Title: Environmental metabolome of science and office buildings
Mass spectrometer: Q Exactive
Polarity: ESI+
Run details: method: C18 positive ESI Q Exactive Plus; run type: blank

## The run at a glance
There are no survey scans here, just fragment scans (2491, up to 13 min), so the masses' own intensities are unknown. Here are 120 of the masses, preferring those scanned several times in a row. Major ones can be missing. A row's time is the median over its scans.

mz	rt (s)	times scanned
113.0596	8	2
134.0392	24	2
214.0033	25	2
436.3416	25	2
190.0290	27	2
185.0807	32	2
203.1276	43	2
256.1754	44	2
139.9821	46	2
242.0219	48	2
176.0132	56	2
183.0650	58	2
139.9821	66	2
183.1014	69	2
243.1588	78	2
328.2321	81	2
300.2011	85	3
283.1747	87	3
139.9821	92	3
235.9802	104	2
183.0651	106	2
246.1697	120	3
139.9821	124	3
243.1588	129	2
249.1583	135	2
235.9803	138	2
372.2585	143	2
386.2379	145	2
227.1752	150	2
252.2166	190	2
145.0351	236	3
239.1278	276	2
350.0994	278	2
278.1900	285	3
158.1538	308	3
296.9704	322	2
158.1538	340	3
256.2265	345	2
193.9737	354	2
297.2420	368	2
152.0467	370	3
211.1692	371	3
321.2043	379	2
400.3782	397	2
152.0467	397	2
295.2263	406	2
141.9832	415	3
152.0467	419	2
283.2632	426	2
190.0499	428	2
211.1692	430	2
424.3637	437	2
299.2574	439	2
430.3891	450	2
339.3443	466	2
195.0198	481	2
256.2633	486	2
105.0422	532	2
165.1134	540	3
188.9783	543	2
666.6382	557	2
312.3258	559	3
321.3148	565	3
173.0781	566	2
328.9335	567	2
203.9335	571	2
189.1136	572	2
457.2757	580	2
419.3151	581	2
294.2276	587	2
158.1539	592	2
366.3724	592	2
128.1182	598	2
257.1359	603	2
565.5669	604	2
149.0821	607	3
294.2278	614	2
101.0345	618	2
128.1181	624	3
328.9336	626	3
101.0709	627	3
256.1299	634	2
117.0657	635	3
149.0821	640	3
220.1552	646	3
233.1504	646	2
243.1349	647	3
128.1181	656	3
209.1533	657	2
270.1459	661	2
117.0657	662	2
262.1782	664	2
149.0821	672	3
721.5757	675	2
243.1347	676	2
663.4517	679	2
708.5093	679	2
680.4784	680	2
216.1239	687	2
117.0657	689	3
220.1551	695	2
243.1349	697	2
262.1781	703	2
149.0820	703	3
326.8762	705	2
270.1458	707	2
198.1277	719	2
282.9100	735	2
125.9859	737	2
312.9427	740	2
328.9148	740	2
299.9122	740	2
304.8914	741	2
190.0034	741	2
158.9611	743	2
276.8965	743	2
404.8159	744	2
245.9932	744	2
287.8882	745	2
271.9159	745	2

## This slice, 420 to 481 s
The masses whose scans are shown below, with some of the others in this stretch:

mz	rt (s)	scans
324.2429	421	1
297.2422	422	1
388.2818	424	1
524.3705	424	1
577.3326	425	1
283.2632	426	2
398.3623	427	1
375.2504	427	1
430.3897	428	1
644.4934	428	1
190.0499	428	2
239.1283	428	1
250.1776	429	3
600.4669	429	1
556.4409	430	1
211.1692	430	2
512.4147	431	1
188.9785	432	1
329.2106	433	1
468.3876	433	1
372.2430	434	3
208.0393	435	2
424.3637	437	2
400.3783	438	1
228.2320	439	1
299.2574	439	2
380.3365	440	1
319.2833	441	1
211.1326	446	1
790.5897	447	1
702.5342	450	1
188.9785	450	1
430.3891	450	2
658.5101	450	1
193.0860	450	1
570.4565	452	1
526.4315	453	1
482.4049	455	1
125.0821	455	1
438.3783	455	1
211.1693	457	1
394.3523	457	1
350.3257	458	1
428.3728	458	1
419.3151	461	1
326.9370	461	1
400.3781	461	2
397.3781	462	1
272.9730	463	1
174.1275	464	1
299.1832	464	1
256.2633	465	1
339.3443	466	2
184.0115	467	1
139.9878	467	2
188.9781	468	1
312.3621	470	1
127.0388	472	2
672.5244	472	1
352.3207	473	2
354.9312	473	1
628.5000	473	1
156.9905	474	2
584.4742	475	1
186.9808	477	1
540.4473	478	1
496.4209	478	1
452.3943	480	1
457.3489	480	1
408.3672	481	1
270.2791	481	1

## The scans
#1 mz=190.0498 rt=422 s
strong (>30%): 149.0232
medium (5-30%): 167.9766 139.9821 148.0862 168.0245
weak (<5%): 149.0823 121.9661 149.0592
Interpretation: Best ion formula, uncertain: C10H8NO3+. This ion alone may not settle the call. (p = 0.90)

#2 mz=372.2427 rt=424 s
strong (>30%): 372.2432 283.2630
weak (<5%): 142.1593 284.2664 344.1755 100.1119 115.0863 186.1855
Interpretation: Best ion formula, uncertain: C25H30N3+.

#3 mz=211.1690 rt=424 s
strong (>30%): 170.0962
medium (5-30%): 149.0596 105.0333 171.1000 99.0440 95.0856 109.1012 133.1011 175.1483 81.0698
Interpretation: Likely formula C13H22O2 ([M+H]+, ion C13H23O2+). Much of the strong signal is not assigned to this ion.

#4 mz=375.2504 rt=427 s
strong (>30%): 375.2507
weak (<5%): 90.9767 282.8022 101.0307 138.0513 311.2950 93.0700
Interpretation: The ion is C21H36NaO4+. This ion alone may not settle the call.

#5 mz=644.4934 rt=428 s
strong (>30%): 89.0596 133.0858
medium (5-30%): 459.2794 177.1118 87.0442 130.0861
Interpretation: Likely formula C32H66O11 ([M+NH4]+, ion C32H70NO11+). (p = 0.89).
Chance of each structure for C32H66O11 [M+NH4]+: CCCCCCCCCCCCOCCOCCOCCOCCOCCOCCOCCOCCOCCOCCO 0.37; CC(C)CC(C)CC(CC(C)C)OCCOCCOCCOCCOCCOCCOCCOCCOCCOCCO 0.06; CCCCCCCCCCC(C)OCCOCCOCCOCCOCCOCCOCCOCCOCCOCCO (in silico) 0.04; none of these 0.53

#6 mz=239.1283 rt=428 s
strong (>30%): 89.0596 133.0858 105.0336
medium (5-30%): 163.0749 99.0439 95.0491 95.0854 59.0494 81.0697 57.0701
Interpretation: Likely formula C13H18O4 ([M+H]+, ion C13H19O4+). (p = 0.78)

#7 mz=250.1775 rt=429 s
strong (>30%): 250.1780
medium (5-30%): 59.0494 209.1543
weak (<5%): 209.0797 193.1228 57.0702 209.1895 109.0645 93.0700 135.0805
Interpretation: Tentatively 13-aminotridec-8-enoic acid, NCCCCC=CCCCCCCC(=O)O or a related isomer (C13H25NO2, [M+Na]+). This ion alone may not settle the call. (p = 0.62)

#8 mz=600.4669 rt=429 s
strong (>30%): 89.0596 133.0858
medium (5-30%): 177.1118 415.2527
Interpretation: [M+NH4]+ of C30H62O10; probably Polidocanol, CCCCCCCCCCCCOCCOCCOCCOCCOCCOCCOCCOCCOCCO or a near isomer. (p = 0.86)

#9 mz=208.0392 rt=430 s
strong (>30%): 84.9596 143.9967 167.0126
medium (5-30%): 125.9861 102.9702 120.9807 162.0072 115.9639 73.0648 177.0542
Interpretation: Likely calcium adduct ion: CaC7H10N3O2+. (p = 0.80)

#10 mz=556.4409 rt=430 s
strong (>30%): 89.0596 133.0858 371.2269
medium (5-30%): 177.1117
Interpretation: [M+NH4]+ of C28H58O9; probably Octaethylene glycol monododecyl ether, CCCCCCCCCCCCOCCOCCOCCOCCOCCOCCOCCOCCO or a near isomer. (p = 0.75) Class: Organooxygen compounds.

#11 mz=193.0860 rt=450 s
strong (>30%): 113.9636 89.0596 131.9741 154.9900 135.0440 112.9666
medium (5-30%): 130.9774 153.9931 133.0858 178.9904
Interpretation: Best ion formula, uncertain: C11H13O3+. Much of the strong signal is not assigned to this ion.

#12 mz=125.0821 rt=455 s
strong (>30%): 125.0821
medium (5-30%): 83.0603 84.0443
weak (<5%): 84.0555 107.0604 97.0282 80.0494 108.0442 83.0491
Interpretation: The ion is C5H9N4+.

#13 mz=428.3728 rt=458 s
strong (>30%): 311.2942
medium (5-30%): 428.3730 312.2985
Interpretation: Best ion formula, uncertain: C25H50NO4+. A better scan would help confirm this. (p = 0.85)

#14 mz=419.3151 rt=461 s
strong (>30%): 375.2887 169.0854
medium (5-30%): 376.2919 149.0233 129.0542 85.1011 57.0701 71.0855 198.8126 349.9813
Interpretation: Likely formula C26H42O4 ([M+H]+, ion C26H43O4+). (p = 0.80)

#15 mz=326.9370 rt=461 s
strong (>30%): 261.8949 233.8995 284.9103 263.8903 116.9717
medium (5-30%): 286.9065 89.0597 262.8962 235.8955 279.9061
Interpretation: Reads as inorganic or metal-containing ion. (p = 0.80)

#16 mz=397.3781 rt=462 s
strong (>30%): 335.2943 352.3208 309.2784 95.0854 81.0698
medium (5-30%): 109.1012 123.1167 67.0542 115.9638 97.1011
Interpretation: Ranked ion formulas (unconfirmed): C24H49N2O2+, score 0.17. Neutral losses: C2H7N to 352.3208. Low-mass fragments fit 123.1167 C9H15+, 109.1012 C8H13+, 95.0854 C7H11+, 81.0698 C6H9+, 67.0542 C5H7+.

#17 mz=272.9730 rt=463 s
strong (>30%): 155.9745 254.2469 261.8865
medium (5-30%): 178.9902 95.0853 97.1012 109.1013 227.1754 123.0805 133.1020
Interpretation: No annotation.

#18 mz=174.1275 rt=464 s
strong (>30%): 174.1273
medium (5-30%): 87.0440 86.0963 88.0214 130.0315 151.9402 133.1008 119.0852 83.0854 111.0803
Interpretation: Best ion formula, uncertain: C12H16N+. A better scan would help confirm this.

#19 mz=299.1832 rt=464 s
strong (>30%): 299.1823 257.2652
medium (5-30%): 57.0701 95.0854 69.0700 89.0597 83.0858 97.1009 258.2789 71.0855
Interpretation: Best ion formula, uncertain: C14H28NaO5+. A better scan would help confirm this. (p = 0.62).
Chance of each structure for C14H28O5 [M+Na]+: 2,3,14-trihydroxytetradecanoic acid, O=C(O)C(O)C(O)CCCCCCCCCCCO 0.10; none of these 0.90

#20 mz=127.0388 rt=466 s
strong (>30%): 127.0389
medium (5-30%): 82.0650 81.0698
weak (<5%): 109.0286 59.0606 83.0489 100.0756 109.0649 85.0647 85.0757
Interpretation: The ion is C6H7O3+.

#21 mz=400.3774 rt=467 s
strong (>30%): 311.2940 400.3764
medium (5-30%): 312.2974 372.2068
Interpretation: Best ion formula, uncertain: C24H50NO3+. A better scan would help confirm this. (p = 0.73).
Chance of each structure for C24H50NO3 [M]+: 2-hydroxyethyl-dimethyl-(2-octadecanoyloxyethyl)azanium, CCCCCCCCCCCCCCCCCC(=O)OCC[N+](C)(C)CCO 0.31; none of these 0.69

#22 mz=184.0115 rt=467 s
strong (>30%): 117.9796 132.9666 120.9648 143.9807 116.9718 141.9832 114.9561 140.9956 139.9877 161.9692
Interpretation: Reads as inorganic or metal-containing ion. (p = 0.80)

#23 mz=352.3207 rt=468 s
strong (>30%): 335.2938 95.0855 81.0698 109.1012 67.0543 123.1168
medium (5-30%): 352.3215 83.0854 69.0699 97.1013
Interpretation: A weak lead: FA 22:3, C22H38O2, [M+NH4]+. (p = 0.50)

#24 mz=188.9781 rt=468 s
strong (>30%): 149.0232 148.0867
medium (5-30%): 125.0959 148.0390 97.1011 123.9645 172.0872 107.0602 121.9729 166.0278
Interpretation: Reads as inorganic or metal-containing ion. A better scan would help confirm this. (p = 0.75)

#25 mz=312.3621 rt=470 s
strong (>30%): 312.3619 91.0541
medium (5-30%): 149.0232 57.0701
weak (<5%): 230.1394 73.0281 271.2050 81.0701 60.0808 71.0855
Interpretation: Ranked ion formulas (unconfirmed): C21H46N+, score 0.78. Low-mass fragments fit 91.0541 C7H7+, 81.0701 C6H9+, 60.0808 C3H10N+, 57.0701 C4H9+. Possible markers: 91.0541 (benzyl or tropylium).

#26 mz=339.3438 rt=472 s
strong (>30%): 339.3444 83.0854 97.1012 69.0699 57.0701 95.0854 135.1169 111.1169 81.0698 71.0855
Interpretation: A weak lead: FA 22:1 amide, C22H43NO, [M+H]+. What was isolated is the M+1 isotope of that ion. (p = 0.85)

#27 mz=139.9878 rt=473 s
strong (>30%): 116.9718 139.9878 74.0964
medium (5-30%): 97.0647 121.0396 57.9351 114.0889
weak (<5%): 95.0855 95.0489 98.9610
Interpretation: Reads as inorganic or metal-containing ion. A better scan would help confirm this. (p = 0.78)

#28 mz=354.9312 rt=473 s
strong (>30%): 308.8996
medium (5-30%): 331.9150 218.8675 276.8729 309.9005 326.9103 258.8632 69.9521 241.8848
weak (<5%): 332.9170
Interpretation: Reads as inorganic or metal-containing ion. (p = 0.80)

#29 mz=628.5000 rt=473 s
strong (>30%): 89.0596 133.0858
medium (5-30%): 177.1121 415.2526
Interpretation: Tentatively CCCCCCCCCCCCCCOCCOCCOCCOCCOCCOCCOCCOCCOCCO or a related isomer (C32H66O10, [M+NH4]+). (p = 0.66) Class: Organooxygen compounds.

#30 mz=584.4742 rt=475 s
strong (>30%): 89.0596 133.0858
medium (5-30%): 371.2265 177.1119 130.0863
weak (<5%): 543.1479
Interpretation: Tentatively CCCCCCCCCCCCCCOCCOCCOCCOCCOCCOCCOCCOCCO or a related isomer (C30H62O9, [M+NH4]+). (p = 0.62)

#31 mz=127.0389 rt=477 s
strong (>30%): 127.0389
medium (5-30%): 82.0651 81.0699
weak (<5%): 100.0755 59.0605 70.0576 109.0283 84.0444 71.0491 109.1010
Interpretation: Neutral losses: H2O to 109.0283. Low-mass fragments fit 109.0283 C6H5O2+, 71.0491 C4H7O+.

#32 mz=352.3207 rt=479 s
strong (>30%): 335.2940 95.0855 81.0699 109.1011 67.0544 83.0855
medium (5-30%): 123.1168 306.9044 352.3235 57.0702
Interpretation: A weak lead: FA 22:3, C22H38O2, [M+NH4]+. (p = 0.52)

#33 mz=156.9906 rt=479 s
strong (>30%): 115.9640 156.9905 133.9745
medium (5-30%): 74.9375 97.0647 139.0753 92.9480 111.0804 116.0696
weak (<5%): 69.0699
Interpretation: Reads as inorganic or metal-containing ion. A better scan would help confirm this. (p = 0.78)

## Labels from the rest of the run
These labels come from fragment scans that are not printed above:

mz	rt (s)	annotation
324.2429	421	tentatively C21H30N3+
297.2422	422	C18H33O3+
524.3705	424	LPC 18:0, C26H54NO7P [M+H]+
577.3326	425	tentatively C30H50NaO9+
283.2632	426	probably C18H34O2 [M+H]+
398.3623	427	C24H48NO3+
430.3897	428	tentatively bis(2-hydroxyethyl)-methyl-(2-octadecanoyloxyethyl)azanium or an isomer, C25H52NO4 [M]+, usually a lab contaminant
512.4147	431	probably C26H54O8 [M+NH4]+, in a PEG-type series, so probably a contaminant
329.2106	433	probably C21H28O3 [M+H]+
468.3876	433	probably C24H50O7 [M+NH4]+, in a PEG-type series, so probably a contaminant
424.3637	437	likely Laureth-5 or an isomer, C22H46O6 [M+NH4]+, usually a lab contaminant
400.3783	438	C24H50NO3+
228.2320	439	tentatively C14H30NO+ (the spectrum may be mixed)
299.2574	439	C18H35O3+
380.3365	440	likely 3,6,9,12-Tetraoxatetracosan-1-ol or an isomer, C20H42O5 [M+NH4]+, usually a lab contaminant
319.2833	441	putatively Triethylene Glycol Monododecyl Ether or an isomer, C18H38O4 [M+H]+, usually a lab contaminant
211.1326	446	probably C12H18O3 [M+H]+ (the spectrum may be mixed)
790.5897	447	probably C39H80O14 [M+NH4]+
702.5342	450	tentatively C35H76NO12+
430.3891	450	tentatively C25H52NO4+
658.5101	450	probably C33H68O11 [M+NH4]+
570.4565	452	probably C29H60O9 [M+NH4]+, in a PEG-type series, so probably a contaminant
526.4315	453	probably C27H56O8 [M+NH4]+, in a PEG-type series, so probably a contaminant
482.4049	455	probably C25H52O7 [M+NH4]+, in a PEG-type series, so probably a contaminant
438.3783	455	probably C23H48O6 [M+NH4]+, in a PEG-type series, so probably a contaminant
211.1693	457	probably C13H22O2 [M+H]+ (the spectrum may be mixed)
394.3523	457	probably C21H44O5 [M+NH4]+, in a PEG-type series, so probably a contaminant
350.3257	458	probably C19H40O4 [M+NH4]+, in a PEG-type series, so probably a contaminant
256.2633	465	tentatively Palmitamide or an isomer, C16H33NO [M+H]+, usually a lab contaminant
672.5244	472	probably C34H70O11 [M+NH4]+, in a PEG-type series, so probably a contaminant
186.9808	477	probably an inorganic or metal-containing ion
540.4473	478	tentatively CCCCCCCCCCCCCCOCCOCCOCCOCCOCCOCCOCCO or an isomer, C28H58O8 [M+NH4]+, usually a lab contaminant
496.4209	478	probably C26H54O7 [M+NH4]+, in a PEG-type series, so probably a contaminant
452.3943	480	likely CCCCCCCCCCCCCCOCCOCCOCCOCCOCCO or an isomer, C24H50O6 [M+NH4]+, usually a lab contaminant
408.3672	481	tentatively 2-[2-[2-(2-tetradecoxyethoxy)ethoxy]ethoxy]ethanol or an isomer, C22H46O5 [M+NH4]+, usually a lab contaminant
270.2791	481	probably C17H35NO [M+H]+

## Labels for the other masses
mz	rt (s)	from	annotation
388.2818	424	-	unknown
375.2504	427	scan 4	probably C21H36NaO4+
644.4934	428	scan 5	probably C32H66O11 [M+NH4]+, in a PEG-type series, so probably a contaminant
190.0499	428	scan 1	tentatively C10H8NO3+
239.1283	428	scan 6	probably C13H18O4 [M+H]+
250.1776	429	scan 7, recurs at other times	tentatively 13-aminotridec-8-enoic acid or an isomer, C13H25NO2 [M+Na]+ (perhaps background, or a peak's tail)
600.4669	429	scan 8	likely Polidocanol or an isomer, C30H62O10 [M+NH4]+, usually a lab contaminant
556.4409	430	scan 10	likely Octaethylene glycol monododecyl ether or an isomer, C28H58O9 [M+NH4]+, usually a lab contaminant
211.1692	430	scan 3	probably C13H22O2 [M+H]+ (the spectrum may be mixed)
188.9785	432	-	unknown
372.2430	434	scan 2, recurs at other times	tentatively C25H30N3+ (perhaps background, or a peak's tail)
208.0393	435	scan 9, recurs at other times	probably a calcium adduct ion (perhaps background, or a peak's tail)
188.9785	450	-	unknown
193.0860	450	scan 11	tentatively C11H13O3+ (the spectrum may be mixed)
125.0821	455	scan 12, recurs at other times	probably C5H9N4+ (perhaps background, or a peak's tail)
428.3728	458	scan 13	tentatively C25H50NO4+
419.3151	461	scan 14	probably C26H42O4 [M+H]+
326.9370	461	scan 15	probably an inorganic or metal-containing ion
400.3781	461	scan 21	tentatively C24H50NO3+
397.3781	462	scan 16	unknown
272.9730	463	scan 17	unknown
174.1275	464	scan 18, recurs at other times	tentatively C12H16N+ (perhaps background, or a peak's tail)
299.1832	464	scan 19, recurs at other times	tentatively C14H28NaO5+ (perhaps background, or a peak's tail)
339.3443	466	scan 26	perhaps an isotope peak of C22H44NO+
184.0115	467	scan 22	probably an inorganic or metal-containing ion
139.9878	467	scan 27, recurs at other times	probably an inorganic or metal-containing ion (perhaps background, or a peak's tail)
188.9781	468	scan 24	probably an inorganic or metal-containing ion
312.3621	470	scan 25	unknown
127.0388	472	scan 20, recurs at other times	probably C6H7O3+ (perhaps background, or a peak's tail)
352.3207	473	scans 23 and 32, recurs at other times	tentatively FA 22:3, C22H38O2 [M+NH4]+ (perhaps background, or a peak's tail)
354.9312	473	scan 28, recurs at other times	probably an inorganic or metal-containing ion (perhaps background, or a peak's tail)
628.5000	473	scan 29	tentatively CCCCCCCCCCCCCCOCCOCCOCCOCCOCCOCCOCCOCCOCCO or an isomer, C32H66O10 [M+NH4]+, usually a lab contaminant
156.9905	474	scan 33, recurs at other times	probably an inorganic or metal-containing ion (perhaps background, or a peak's tail)
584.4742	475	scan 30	tentatively CCCCCCCCCCCCCCOCCOCCOCCOCCOCCOCCOCCOCCO or an isomer, C30H62O9 [M+NH4]+, usually a lab contaminant
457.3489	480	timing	probably [M+Na]+ of the molecule that gives 452.3943 (likely CCCCCCCCCCCCCCOCCOCCOCCOCCOCCO or an isomer), usually a lab contaminant

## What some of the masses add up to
- At 480 s, 2 masses probably come from one molecule, likely CCCCCCCCCCCCCCOCCOCCOCCOCCOCCO or an isomer (C24H50O6), usually a lab contaminant: 452.3943 [M+NH4]+ and 457.3489 [M+Na]+.